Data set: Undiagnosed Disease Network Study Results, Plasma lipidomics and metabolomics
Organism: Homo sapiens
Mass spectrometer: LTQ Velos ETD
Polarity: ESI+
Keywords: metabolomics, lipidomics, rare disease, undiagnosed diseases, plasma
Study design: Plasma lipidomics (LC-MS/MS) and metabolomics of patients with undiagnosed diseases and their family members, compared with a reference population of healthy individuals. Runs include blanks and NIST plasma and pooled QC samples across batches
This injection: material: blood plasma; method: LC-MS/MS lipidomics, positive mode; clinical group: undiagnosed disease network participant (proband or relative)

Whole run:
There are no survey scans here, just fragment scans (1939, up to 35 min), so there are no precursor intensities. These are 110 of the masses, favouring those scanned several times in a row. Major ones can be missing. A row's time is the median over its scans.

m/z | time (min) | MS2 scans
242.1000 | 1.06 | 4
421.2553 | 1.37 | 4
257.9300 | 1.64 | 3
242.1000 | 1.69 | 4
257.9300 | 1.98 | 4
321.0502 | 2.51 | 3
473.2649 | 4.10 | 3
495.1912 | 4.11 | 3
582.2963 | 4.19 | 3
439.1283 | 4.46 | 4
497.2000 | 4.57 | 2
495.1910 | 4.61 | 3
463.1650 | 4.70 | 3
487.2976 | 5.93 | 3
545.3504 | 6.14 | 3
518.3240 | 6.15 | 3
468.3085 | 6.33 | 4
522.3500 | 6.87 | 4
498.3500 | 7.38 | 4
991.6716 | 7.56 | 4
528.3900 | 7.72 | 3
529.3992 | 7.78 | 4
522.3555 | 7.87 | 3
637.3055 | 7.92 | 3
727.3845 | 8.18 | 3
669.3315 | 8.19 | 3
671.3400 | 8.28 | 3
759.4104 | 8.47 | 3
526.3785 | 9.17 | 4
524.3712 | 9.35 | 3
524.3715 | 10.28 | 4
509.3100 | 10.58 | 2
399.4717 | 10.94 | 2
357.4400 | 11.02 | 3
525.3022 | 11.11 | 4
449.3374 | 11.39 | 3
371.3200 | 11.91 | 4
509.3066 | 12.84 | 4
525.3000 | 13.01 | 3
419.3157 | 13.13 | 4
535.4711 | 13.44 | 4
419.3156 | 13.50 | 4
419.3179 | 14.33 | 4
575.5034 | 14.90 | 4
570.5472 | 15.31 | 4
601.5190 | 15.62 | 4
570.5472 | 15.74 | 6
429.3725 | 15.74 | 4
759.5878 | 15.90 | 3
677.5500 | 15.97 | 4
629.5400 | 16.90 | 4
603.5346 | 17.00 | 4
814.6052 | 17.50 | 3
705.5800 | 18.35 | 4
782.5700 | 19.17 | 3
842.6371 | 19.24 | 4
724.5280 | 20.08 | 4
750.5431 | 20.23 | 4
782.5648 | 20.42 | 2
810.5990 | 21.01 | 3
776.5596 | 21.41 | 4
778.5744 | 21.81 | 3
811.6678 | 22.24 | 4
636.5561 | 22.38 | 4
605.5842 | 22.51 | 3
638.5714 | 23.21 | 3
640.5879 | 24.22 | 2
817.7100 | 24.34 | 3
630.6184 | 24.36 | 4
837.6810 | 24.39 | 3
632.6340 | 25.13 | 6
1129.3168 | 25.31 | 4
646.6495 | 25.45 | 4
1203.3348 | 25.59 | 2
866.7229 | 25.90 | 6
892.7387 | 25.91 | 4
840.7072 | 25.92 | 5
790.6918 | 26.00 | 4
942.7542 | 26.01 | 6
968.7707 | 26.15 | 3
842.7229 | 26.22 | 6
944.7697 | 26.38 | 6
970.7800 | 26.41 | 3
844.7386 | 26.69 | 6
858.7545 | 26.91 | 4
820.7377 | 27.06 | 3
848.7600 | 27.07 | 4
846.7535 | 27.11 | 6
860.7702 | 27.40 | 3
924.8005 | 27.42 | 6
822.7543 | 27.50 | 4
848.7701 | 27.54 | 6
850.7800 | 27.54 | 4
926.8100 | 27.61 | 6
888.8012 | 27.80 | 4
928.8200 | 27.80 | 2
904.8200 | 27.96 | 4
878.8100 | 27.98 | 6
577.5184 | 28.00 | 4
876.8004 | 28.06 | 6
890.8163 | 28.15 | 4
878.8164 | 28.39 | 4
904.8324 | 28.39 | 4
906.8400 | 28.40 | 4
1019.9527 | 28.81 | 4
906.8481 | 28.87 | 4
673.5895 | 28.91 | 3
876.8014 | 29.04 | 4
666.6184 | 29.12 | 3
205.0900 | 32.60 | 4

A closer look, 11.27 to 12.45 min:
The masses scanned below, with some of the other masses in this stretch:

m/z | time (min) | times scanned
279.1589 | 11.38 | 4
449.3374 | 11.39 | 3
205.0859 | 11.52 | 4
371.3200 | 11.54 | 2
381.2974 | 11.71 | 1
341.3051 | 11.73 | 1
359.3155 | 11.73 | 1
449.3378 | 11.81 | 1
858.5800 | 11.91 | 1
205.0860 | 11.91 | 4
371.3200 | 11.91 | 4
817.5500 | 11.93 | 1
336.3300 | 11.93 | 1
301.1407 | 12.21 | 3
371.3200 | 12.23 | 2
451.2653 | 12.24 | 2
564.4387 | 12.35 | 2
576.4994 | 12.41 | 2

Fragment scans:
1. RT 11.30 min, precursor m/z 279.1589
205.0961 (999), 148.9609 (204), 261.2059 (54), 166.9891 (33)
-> The ion is C16H23O4+. This scan alone may not settle the call. Some main peaks are unassigned, so the spectrum may be mixed.

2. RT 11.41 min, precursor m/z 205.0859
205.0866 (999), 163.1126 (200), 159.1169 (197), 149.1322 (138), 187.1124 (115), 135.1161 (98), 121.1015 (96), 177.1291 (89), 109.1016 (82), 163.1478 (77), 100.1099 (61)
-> Tentative composition C12H13O3+. This scan alone may not settle the call.

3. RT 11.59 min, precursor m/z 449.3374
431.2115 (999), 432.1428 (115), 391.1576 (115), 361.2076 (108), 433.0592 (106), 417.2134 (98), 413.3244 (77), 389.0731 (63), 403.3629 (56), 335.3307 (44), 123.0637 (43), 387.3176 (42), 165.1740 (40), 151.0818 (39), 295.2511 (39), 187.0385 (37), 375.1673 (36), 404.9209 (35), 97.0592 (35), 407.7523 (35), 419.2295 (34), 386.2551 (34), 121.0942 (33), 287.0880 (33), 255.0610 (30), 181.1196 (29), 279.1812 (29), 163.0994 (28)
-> Tentative composition C26H45N2O4+. This scan alone may not settle the call. Some main peaks are unassigned, so the spectrum may be mixed.

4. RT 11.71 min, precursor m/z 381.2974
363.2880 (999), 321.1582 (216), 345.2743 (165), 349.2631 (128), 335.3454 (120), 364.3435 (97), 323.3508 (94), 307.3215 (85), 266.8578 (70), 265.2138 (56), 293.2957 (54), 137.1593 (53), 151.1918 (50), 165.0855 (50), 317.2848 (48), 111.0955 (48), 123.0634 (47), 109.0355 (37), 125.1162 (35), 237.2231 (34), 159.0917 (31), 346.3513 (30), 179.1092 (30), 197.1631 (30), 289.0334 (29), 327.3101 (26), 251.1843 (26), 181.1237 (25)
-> Mass differences fit H2O to 363.2880. Tentative composition C21H42NaO4+. Another ion of the same compound would help confirm this. Confidence 0.73.

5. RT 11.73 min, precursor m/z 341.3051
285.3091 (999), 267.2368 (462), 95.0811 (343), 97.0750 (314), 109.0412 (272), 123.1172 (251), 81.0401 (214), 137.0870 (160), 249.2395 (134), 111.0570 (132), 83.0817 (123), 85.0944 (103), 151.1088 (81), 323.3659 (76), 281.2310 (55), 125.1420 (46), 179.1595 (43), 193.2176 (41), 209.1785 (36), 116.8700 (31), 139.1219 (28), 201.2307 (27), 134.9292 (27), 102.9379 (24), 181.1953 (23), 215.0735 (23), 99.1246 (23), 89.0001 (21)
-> Tentative composition C21H41O3+. Some main peaks are unassigned, so the spectrum may be mixed.

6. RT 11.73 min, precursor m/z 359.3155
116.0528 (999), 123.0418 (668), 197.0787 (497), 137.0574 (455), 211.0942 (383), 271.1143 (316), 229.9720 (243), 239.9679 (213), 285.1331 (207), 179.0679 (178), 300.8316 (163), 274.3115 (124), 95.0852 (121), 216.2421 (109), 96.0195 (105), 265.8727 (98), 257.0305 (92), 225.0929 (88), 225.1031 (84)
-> The ion is C21H43O4+. This scan alone may not settle the call. Some main peaks are unassigned, so the spectrum may be mixed.

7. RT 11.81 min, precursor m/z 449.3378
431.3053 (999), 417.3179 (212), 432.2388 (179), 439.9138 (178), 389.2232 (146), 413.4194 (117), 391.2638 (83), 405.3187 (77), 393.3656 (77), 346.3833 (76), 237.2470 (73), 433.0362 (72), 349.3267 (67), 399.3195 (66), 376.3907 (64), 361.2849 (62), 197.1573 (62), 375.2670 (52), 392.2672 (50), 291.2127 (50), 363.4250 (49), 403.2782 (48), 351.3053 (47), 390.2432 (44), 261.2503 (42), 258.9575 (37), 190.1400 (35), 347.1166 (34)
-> Tentative composition C26H45N2O4+. This scan alone may not settle the call.

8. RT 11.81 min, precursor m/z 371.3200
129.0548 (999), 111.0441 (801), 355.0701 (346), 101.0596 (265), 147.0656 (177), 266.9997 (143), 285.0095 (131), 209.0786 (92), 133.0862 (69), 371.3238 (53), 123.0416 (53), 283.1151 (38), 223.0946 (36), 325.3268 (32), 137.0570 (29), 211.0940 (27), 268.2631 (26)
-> Reads as siloxane background ion. This scan alone may not settle the call. Confidence 0.93.

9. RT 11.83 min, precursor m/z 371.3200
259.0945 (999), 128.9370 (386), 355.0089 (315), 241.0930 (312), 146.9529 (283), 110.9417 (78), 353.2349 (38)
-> Reads as siloxane background ion. This scan alone may not settle the call. Confidence 0.93.

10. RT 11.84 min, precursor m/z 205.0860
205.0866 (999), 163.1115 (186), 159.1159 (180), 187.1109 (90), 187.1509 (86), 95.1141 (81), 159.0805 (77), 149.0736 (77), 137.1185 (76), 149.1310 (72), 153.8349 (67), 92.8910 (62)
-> Mass differences fit CH2O2 to 159.0805. Tentative composition C12H13O3+. This scan alone may not settle the call.

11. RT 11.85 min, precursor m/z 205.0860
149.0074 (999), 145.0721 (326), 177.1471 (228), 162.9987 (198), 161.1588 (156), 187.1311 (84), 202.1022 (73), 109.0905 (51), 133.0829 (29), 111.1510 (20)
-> Tentative composition C12H13O3+. This scan alone may not settle the call. Some main peaks are unassigned, so the spectrum may be mixed.

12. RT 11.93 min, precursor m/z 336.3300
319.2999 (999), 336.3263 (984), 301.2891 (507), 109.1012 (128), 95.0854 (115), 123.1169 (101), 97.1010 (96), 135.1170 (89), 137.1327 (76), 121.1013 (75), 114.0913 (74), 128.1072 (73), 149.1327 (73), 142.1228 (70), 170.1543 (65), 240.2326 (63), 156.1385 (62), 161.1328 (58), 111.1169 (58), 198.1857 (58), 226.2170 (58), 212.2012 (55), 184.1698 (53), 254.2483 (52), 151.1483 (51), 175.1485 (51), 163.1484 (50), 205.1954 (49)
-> Fragments with one fitting formula: 135.1170 C10H15+, 123.1169 C9H15+, 109.1012 C8H13+, 97.1010 C7H13+, 95.0854 C7H11+.

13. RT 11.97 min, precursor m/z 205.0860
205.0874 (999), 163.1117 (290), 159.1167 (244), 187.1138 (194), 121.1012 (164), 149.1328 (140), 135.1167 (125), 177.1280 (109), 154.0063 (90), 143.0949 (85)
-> Tentative composition C12H13O3+. This scan alone may not settle the call.

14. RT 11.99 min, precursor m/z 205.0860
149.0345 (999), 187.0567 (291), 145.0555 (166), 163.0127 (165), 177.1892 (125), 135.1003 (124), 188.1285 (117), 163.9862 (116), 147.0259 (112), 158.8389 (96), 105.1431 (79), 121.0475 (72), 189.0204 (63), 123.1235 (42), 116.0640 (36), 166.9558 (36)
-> Tentative composition C12H13O3+. This scan alone may not settle the call. Some main peaks are unassigned, so the spectrum may be mixed.

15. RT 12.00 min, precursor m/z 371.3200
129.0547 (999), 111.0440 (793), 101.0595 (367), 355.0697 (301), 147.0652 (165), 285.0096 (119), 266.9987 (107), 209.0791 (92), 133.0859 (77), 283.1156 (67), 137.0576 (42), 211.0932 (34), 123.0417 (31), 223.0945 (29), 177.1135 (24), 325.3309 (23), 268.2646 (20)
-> Reads as siloxane background ion. This scan alone may not settle the call. Confidence 0.93.

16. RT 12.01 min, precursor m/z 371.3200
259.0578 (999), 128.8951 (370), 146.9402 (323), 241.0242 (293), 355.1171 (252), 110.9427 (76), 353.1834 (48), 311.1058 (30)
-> Reads as siloxane background ion. This scan alone may not settle the call. Confidence 0.93.

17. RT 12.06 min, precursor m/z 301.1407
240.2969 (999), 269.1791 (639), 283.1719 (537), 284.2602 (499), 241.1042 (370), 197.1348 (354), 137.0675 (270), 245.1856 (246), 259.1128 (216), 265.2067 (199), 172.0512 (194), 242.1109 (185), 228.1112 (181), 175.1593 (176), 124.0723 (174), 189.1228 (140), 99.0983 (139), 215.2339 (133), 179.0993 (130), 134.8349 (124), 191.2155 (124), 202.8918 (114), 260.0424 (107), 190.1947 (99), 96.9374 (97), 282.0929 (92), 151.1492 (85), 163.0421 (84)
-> The ion is C16H22NaO4+. This scan alone may not settle the call. Some main peaks are unassigned, so the spectrum may be mixed.

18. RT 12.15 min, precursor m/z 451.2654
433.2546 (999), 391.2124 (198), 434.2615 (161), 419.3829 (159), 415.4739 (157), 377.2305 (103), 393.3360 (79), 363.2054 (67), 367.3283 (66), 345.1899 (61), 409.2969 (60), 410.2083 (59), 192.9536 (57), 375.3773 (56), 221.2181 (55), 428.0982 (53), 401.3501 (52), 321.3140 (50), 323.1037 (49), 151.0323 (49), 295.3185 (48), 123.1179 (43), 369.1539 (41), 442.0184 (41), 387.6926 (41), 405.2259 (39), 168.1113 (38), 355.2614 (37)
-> Mass differences fit H2O to 433.2546. Candidate ion formulas, none certain: C20H39N2O9+, score 0.35.

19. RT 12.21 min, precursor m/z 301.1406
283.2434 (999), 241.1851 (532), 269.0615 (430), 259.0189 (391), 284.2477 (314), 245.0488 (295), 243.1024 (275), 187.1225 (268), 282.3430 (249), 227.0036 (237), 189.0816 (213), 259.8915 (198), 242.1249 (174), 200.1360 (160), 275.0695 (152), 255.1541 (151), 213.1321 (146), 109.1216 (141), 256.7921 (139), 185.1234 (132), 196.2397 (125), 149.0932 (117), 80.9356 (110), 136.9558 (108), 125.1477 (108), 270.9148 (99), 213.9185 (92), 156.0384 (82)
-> The ion is C16H22NaO4+. This scan alone may not settle the call. Some main peaks are unassigned, so the spectrum may be mixed.

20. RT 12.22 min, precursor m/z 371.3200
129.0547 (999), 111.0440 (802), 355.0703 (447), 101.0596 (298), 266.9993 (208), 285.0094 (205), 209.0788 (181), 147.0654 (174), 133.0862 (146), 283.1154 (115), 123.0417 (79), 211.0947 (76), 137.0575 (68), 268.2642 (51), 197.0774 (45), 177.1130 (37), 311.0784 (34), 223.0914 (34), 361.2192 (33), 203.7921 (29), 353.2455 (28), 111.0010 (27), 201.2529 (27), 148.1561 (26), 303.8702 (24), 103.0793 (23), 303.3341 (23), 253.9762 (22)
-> Reads as siloxane background ion. This scan alone may not settle the call. Confidence 0.93.

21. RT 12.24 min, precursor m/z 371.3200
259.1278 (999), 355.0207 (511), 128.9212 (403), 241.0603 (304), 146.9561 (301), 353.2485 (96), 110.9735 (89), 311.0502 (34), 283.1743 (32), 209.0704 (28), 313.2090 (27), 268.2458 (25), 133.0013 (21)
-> Reads as siloxane background ion. This scan alone may not settle the call. Confidence 0.93.

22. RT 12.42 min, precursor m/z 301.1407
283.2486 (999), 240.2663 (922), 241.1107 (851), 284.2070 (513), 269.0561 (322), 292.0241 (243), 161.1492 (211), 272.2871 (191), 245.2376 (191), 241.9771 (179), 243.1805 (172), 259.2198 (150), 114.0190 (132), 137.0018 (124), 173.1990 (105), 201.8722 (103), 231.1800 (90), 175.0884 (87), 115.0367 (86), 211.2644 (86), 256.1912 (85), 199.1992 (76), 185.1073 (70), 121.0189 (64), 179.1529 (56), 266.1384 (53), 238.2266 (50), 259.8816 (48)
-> The ion is C16H22NaO4+. Another ion of the same compound would help confirm this. Some main peaks are unassigned, so the spectrum may be mixed.

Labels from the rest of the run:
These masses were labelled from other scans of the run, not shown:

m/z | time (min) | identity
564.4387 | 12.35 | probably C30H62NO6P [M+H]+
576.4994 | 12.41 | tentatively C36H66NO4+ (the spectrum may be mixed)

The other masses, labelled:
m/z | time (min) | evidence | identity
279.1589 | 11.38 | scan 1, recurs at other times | probably C16H23O4+ (the spectrum may be mixed) (perhaps background, or a peak's tail)
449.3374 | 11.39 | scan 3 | tentatively C26H45N2O4+ (the spectrum may be mixed)
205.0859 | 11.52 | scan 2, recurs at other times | tentatively C12H13O3+ (perhaps background, or a peak's tail)
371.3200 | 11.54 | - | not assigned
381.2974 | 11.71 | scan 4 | tentatively C21H42NaO4+
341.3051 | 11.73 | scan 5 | tentatively C21H41O3+ (the spectrum may be mixed)
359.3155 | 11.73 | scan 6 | probably C21H43O4+ (the spectrum may be mixed)
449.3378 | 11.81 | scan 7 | tentatively C26H45N2O4+
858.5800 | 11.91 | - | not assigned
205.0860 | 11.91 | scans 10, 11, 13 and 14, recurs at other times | tentatively C12H13O3+ (perhaps background, or a peak's tail)
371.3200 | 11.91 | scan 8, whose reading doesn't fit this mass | not assigned
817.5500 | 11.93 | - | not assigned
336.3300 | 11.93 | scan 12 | not assigned
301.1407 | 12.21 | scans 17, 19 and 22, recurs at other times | probably C16H22NaO4+ (the spectrum may be mixed) (perhaps background, or a peak's tail)
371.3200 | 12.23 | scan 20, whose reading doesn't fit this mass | not assigned
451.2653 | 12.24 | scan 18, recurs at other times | not assigned (perhaps background, or a peak's tail)